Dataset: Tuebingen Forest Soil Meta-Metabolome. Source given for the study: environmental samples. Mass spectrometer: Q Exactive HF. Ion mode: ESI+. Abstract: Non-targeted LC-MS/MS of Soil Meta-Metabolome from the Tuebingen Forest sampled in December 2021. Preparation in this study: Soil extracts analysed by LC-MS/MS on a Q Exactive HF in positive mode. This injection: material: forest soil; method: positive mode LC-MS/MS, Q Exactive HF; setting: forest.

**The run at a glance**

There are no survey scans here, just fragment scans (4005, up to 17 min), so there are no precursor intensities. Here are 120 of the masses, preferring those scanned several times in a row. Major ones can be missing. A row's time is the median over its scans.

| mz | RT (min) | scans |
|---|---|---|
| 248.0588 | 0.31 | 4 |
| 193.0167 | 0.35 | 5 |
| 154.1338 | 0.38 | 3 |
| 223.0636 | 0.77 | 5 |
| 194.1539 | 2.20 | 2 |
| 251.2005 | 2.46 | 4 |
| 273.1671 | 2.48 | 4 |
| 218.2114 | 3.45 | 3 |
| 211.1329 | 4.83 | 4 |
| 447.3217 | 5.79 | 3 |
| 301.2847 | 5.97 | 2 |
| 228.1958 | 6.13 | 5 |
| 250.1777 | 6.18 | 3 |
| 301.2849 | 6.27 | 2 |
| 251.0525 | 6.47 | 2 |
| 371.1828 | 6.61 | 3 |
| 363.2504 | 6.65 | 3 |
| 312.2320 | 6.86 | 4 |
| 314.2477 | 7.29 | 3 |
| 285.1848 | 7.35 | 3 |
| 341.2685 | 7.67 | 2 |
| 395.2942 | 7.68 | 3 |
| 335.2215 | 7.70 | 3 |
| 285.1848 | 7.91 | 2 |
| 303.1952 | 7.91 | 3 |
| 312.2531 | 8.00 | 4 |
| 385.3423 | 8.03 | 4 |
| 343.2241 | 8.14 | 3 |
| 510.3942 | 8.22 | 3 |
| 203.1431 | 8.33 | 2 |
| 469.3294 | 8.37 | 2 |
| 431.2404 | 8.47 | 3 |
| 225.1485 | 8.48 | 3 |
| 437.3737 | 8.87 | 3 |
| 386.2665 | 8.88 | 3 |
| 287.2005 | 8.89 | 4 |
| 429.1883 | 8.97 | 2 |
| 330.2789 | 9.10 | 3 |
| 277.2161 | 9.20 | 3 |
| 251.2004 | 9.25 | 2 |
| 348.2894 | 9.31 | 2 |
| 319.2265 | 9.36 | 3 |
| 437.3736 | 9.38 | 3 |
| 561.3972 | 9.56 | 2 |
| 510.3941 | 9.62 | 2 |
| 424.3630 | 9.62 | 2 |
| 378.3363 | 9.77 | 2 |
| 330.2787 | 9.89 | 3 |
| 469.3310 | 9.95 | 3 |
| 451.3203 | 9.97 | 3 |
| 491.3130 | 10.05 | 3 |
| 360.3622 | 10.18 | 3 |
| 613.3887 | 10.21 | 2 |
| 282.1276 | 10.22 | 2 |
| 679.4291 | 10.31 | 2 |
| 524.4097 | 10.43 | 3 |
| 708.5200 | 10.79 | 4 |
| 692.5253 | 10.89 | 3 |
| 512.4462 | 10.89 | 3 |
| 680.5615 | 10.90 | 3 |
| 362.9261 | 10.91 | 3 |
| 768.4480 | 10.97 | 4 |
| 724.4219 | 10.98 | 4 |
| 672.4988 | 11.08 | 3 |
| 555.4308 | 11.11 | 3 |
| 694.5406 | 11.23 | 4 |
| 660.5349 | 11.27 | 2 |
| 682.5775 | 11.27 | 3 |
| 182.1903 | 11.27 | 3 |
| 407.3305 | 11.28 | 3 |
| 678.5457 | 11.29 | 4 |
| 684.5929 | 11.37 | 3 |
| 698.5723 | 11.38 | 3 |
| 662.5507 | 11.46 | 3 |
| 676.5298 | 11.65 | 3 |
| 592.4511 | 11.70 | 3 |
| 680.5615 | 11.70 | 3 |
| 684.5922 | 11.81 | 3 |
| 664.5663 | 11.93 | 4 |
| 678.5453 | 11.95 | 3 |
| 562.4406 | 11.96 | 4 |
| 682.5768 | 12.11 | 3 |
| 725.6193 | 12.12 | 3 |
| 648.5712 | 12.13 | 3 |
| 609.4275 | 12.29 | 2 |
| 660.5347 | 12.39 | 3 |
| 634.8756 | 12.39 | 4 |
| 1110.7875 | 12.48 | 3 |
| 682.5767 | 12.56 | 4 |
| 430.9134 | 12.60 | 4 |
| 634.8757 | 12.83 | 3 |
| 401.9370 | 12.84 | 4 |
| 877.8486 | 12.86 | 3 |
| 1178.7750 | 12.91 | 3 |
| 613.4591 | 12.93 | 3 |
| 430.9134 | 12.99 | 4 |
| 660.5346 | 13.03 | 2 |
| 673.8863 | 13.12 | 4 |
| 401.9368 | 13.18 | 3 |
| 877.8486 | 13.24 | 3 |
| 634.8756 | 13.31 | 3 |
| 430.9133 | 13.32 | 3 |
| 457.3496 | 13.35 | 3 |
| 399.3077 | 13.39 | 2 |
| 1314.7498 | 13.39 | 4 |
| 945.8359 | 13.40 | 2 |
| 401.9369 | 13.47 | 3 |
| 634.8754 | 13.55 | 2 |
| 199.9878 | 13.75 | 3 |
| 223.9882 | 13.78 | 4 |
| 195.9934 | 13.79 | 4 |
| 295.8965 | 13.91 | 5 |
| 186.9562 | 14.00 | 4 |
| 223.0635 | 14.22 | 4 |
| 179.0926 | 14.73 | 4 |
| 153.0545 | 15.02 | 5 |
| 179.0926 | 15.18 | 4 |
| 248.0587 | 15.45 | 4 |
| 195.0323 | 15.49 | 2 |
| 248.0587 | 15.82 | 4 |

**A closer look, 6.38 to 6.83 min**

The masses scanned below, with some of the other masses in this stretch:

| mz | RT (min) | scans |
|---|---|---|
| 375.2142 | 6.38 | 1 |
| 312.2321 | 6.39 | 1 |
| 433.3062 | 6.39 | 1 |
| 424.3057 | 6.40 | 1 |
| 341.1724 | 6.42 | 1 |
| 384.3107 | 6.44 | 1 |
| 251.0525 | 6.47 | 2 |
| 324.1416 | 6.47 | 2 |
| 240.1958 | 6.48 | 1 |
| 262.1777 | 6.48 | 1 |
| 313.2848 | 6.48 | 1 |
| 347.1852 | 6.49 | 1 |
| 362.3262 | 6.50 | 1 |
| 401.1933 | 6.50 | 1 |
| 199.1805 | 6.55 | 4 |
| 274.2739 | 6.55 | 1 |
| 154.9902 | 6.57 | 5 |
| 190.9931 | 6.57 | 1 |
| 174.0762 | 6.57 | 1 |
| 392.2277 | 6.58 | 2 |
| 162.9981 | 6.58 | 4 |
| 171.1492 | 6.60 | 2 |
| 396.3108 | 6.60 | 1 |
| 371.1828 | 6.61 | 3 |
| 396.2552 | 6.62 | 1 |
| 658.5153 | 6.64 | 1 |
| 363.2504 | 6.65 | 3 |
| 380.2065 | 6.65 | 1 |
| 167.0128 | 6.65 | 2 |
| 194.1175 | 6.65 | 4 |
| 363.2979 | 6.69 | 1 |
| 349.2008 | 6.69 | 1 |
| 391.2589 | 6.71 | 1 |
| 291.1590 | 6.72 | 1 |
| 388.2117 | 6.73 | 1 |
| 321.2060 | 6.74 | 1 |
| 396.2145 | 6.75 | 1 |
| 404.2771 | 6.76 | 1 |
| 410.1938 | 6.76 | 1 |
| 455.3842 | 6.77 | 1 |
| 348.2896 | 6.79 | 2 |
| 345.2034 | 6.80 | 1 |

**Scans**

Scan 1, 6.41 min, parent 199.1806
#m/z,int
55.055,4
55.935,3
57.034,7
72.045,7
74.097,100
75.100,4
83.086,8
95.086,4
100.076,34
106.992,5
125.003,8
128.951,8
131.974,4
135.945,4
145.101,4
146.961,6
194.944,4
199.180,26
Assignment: C11H23N2O+; most likely C11H22N2O as [M+H]+. No structure assigned. Likely class: Organic carbonic acids and derivatives.
Peaks:
  199.180: C11H23N2O+ (precursor)
  100.076: C5H10NO+ loss of C6H13N
  83.086: C6H11+
  74.097: C4H12N+
  72.045: C3H6NO+
  57.034: C3H5O+
Possible structures for C11H22N2O [M+H]+ (probability):
  0.45 3-cyclohexyl-1,1-diethylurea, CCN(CC)C(=O)NC1CCCCC1
  0.55 other

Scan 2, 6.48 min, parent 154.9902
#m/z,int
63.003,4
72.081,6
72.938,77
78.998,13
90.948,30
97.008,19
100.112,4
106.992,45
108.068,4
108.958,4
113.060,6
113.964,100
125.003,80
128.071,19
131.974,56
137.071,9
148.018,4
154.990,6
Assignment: Reads as iron adduct ion (FeC4H7N2O+).

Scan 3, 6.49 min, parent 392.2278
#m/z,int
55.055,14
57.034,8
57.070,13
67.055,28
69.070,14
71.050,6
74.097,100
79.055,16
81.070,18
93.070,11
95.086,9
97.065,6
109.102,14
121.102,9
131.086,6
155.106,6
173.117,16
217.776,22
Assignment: Best ion formula, uncertain: C18H34NO8+.
Peaks:
  173.117: C9H17O3+
  155.106: C9H15O2+
  131.086: C10H11+
  109.102: C8H13+
  97.065: C6H9O+
  95.086: C7H11+
  93.070: C7H9+
  81.070: C6H9+
  79.055: C6H7+
  74.097: C4H12N+
  71.050: C4H7O+
  69.070: C5H9+
  67.055: C5H7+
  57.070: C4H9+
  57.034: C3H5O+
  55.055: C4H7+

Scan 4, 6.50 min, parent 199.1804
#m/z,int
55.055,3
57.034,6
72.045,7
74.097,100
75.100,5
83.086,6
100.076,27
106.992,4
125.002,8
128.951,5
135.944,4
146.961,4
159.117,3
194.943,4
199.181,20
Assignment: C11H23N2O+; most likely C11H22N2O as [M+H]+. No structure assigned. Likely class: Organic carbonic acids and derivatives.
Peaks:
  199.181: C11H23N2O+ (precursor)
  100.076: C5H10NO+ loss of C6H13N
  83.086: C6H11+
  74.097: C4H12N+
  72.045: C3H6NO+
  57.034: C3H5O+
Possible structures for C11H22N2O [M+H]+ (probability):
  0.45 3-cyclohexyl-1,1-diethylurea, CCN(CC)C(=O)NC1CCCCC1
  0.55 other

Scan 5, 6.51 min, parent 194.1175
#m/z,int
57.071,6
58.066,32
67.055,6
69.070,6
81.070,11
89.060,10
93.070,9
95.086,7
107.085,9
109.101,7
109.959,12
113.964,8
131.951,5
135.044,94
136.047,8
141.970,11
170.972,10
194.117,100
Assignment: The ion is C11H16NO2+.
Peaks:
  194.117: C11H16NO2+ (precursor)
  135.044: C8H7O2+ loss of C3H9N
  109.101: C8H13+ loss of C3H3NO2
  107.085: C8H11+ loss of C3H5NO2
  95.086: C7H11+ loss of C4H5NO2
  93.070: C7H9+
  81.070: C6H9+
  69.070: C5H9+
  67.055: C5H7+
  58.066: C3H8N+
  57.071: C4H9+

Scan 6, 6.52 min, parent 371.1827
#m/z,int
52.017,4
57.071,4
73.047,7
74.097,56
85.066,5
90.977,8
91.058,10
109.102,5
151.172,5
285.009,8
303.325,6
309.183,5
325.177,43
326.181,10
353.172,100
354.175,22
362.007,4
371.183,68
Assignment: C20H28NaO5+; most likely C20H28O5 as [M+Na]+. No structure assigned.
Peaks:
  371.183: C20H28NaO5+ (precursor)
  353.172: C20H26NaO4+ loss of H2O
  325.177: C19H26NaO3+ loss of CH2O2
  309.183: C19H26NaO2+ loss of CH2O3
  109.102: C8H13+
  57.071: C4H9+

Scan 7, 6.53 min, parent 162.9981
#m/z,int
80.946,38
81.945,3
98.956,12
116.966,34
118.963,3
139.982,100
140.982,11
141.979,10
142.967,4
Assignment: Likely inorganic or metal-containing ion.

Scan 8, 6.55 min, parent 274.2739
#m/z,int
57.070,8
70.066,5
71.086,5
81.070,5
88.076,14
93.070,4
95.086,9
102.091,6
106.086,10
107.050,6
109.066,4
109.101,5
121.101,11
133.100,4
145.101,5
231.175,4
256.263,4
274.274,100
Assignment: The ion is C16H36NO2+.
Peaks:
  274.274: C16H36NO2+ (precursor)
  109.101: C8H13+
  95.086: C7H11+
  93.070: C7H9+
  81.070: C6H9+
  71.086: C5H11+
  57.070: C4H9+

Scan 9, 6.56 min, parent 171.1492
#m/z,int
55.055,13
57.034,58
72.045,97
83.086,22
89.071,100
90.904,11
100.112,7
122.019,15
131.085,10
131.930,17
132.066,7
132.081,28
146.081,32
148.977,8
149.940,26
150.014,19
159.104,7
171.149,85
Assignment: C9H19N2O+; most likely C9H18N2O as [M+H]+. No structure assigned.
Peaks:
  171.149: C9H19N2O+ (precursor)
  100.112: C6H14N+ loss of C3H5NO
  89.071: C3H9N2O+ loss of C6H10
  83.086: C6H11+ loss of C3H8N2O
  72.045: C3H6NO+ loss of C6H13N
  57.034: C3H5O+
  55.055: C4H7+

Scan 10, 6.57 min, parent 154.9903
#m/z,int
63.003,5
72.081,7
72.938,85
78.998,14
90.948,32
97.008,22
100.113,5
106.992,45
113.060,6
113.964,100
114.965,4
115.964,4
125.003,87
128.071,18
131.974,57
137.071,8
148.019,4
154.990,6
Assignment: Reads as iron adduct ion (FeC4H7N2O+).

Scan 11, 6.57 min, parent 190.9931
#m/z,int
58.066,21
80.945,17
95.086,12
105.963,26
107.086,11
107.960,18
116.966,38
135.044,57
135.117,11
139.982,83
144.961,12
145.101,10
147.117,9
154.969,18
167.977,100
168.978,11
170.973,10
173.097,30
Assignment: Likely inorganic or metal-containing ion.

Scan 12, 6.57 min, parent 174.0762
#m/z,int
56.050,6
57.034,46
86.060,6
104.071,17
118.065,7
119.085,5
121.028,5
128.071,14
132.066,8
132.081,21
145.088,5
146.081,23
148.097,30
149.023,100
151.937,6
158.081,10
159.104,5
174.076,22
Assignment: The ion is C7H12NO4+.

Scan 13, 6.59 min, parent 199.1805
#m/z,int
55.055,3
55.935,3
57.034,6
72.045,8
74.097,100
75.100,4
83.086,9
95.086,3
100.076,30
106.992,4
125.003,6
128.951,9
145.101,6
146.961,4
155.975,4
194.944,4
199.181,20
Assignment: C11H23N2O+; most likely C11H22N2O as [M+H]+. No structure assigned. Likely class: Organic carbonic acids and derivatives.
Peaks:
  199.181: C11H23N2O+ (precursor)
  100.076: C5H10NO+ loss of C6H13N
  83.086: C6H11+
  74.097: C4H12N+
  72.045: C3H6NO+
  57.034: C3H5O+
Possible structures for C11H22N2O [M+H]+ (probability):
  0.45 3-cyclohexyl-1,1-diethylurea, CCN(CC)C(=O)NC1CCCCC1
  0.55 other

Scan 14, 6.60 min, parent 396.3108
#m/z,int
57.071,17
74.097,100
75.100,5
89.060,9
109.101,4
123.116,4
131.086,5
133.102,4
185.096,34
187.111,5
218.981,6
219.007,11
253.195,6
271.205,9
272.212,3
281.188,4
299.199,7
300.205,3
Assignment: Best ion formula, uncertain: C23H42NO4+.
Peaks:
  187.111: C13H15O+
  185.096: C13H13O+
  131.086: C10H11+
  74.097: C4H12N+
  57.071: C4H9+

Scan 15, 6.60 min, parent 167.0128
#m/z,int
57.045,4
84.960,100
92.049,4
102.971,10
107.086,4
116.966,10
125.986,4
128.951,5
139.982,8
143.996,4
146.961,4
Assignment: Likely inorganic or metal-containing ion. This scan alone may not settle the call.

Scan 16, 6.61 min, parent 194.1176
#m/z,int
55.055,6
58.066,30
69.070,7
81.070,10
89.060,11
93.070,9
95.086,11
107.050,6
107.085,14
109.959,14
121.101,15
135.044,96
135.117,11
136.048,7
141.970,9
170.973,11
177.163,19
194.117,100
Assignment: The ion is C11H16NO2+.
Peaks:
  194.117: C11H16NO2+ (precursor)
  135.044: C8H7O2+ loss of C3H9N
  107.085: C8H11+ loss of C3H5NO2
  107.050: C7H7O+ loss of C4H9NO
  95.086: C7H11+ loss of C4H5NO2
  93.070: C7H9+
  81.070: C6H9+
  69.070: C5H9+
  58.066: C3H8N+
  55.055: C4H7+
Possible structures for C11H16NO2 [M]+ (probability):
  0.21 (4-carboxyphenyl)methyl-trimethylazanium, C[N+](C)(C)Cc1ccc(C(=O)O)cc1
  0.79 other

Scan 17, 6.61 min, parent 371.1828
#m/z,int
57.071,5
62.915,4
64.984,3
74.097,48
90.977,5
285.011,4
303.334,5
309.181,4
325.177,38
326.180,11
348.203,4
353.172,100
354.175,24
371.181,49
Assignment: C20H28NaO5+; most likely C20H28O5 as [M+Na]+. No structure assigned.
Peaks:
  371.181: C20H28NaO5+ (precursor)
  353.172: C20H26NaO4+ loss of H2O
  325.177: C19H26NaO3+ loss of CH2O2
  57.071: C4H9+

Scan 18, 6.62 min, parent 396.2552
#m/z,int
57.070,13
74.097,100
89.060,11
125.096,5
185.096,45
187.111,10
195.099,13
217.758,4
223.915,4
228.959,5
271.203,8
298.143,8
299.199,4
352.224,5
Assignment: Small ions: 125.096 C8H13O+, 89.060 C4H9O2+, 74.097 C4H12N+.

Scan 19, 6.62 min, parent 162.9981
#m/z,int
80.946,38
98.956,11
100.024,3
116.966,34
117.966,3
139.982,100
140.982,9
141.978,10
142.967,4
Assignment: Likely inorganic or metal-containing ion.

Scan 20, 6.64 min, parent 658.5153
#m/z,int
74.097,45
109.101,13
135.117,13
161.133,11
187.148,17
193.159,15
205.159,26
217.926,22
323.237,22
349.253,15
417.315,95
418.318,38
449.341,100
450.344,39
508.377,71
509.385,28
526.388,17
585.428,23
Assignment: Small ions: 161.133 C12H17+, 109.101 C8H13+, 74.097 C4H12N+.

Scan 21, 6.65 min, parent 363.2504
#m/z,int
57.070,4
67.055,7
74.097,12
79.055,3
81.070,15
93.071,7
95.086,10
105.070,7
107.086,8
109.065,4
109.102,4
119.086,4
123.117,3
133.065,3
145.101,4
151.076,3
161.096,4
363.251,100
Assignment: C20H36NaO4+; most likely C20H36O4 as [M+Na]+. No structure assigned.
Peaks:
  363.251: C20H36NaO4+ (precursor)
  161.096: C11H13O+
  151.076: C9H11O2+
  145.101: C11H13+
  133.065: C9H9O+
  123.117: C9H15+
  119.086: C9H11+
  109.102: C8H13+
  109.065: C7H9O+
  107.086: C8H11+
  105.070: C8H9+
  95.086: C7H11+
  93.071: C7H9+
  81.070: C6H9+
  79.055: C6H7+
  67.055: C5H7+
  57.070: C4H9+

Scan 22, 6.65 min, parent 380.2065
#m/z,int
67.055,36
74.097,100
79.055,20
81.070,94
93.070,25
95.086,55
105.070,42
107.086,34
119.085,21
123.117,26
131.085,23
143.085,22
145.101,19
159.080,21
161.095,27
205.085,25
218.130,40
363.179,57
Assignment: The ion is C20H30NO6+.
Peaks:
  218.130: C14H18O2+•
  159.080: C11H11O+
  145.101: C11H13+
  143.085: C11H11+
  131.085: C10H11+
  123.117: C9H15+
  119.085: C9H11+
  107.086: C8H11+
  105.070: C8H9+
  95.086: C7H11+
  93.070: C7H9+
  81.070: C6H9+
  79.055: C6H7+
  67.055: C5H7+

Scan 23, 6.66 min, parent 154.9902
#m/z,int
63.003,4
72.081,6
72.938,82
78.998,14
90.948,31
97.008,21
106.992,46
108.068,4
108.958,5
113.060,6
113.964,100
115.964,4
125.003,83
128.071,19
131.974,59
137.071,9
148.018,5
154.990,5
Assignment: Reads as iron adduct ion (FeC4H7N2O+).

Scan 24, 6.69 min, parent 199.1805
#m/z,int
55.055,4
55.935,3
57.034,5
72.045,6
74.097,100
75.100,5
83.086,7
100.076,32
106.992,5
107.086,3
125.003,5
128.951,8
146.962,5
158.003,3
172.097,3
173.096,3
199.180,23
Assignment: C11H23N2O+; most likely C11H22N2O as [M+H]+. No structure assigned. Likely class: Organic carbonic acids and derivatives.
Peaks:
  199.180: C11H23N2O+ (precursor)
  100.076: C5H10NO+ loss of C6H13N
  83.086: C6H11+
  74.097: C4H12N+
  72.045: C3H6NO+
  57.034: C3H5O+
Possible structures for C11H22N2O [M+H]+ (probability):
  0.45 3-cyclohexyl-1,1-diethylurea, CCN(CC)C(=O)NC1CCCCC1
  0.55 other

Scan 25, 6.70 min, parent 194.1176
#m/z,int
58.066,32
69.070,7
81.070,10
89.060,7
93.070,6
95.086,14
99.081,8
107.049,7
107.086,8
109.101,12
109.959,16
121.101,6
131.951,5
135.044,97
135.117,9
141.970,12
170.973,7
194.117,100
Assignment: The ion is C11H16NO2+.
Peaks:
  194.117: C11H16NO2+ (precursor)
  135.044: C8H7O2+ loss of C3H9N
  109.101: C8H13+ loss of C3H3NO2
  107.086: C8H11+ loss of C3H5NO2
  107.049: C7H7O+ loss of C4H9NO
  99.081: C6H11O+ loss of C5H5NO
  95.086: C7H11+ loss of C4H5NO2
  93.070: C7H9+
  81.070: C6H9+
  69.070: C5H9+
  58.066: C3H8N+
Possible structures for C11H16NO2 [M]+ (probability):
  0.21 (4-carboxyphenyl)methyl-trimethylazanium, C[N+](C)(C)Cc1ccc(C(=O)O)cc1
  0.79 other

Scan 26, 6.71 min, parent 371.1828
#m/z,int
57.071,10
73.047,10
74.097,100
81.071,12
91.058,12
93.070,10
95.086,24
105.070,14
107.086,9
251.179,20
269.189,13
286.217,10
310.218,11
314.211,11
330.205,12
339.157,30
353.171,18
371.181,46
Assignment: Best ion formula, uncertain: C20H28NaO5+.

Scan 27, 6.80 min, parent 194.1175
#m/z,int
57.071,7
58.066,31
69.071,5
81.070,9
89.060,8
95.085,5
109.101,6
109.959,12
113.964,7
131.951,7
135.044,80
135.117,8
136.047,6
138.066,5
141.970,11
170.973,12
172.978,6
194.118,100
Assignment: The ion is C11H16NO2+.
Peaks:
  194.118: C11H16NO2+ (precursor)
  135.044: C8H7O2+ loss of C3H9N
  109.101: C8H13+ loss of C3H3NO2
  95.085: C7H11+ loss of C4H5NO2
  81.070: C6H9+
  69.071: C5H9+
  58.066: C3H8N+
  57.071: C4H9+

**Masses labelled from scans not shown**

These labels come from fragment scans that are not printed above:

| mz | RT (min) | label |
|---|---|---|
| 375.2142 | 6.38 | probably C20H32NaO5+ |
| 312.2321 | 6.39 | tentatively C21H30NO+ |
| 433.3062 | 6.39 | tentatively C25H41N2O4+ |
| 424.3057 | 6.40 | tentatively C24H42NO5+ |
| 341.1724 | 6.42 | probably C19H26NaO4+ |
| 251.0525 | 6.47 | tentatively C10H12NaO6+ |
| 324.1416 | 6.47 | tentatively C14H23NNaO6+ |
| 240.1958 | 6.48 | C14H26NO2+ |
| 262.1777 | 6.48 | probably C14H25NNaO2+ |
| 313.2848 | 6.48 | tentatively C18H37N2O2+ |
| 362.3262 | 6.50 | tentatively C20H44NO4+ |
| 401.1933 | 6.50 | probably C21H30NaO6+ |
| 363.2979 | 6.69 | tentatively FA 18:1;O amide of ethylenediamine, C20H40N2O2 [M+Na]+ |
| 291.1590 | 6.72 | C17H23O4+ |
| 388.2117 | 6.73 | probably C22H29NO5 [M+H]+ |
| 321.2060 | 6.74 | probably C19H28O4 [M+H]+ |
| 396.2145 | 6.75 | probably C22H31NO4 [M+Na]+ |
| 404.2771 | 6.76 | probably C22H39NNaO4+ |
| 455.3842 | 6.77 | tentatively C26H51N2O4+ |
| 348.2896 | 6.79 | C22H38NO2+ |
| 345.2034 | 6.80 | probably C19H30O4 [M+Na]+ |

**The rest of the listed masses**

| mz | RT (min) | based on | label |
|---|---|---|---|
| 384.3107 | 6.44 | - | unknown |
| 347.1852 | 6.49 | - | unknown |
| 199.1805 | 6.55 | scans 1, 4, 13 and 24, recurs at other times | probably C11H22N2O [M+H]+ (perhaps background, or a peak's tail) |
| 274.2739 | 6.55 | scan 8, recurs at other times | C16H36NO2+ (perhaps background, or a peak's tail) |
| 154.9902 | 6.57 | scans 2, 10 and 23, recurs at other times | probably an iron adduct ion (perhaps background, or a peak's tail) |
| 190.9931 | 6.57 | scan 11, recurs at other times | probably an inorganic or metal-containing ion (perhaps background, or a peak's tail) |
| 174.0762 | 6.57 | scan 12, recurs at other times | probably C7H12NO4+ (perhaps background, or a peak's tail) |
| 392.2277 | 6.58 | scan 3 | tentatively C18H34NO8+ |
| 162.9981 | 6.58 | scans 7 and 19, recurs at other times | probably an inorganic or metal-containing ion (perhaps background, or a peak's tail) |
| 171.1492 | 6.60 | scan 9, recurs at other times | probably C9H18N2O [M+H]+ (perhaps background, or a peak's tail) |
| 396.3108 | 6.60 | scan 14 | tentatively C23H42NO4+ |
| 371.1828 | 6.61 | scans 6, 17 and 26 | probably C20H28O5 [M+Na]+ |
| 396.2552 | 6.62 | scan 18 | unknown |
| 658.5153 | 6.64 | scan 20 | unknown |
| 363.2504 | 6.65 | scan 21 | probably C20H36O4 [M+Na]+ |
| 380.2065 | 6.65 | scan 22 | C20H30NO6+ |
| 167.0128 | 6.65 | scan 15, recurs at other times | probably an inorganic or metal-containing ion (perhaps background, or a peak's tail) |
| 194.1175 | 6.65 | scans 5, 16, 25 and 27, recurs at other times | C11H16NO2+ (perhaps background, or a peak's tail) |
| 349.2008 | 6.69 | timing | probably [M+H]+ of the molecule that gives 371.1828 (C20H28O5) |
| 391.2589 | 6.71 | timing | probably [M+NH4]+ of the molecule that gives 396.2145 (C22H31NO4) |
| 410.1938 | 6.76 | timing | probably [M+Na]+ of the molecule that gives 388.2117 (C22H29NO5) |

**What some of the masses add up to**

- At 6.61 min, 2 masses probably come from one molecule, C20H28O5: 371.1828 [M+Na]+ and 349.2008 [M+H]+.
- At 6.73 min, 2 masses probably come from one molecule, C22H29NO5: 388.2117 [M+H]+ and 410.1938 [M+Na]+.
- At 6.75 min, 2 masses probably come from one molecule, C22H31NO4: 396.2145 [M+Na]+ and 391.2589 [M+NH4]+.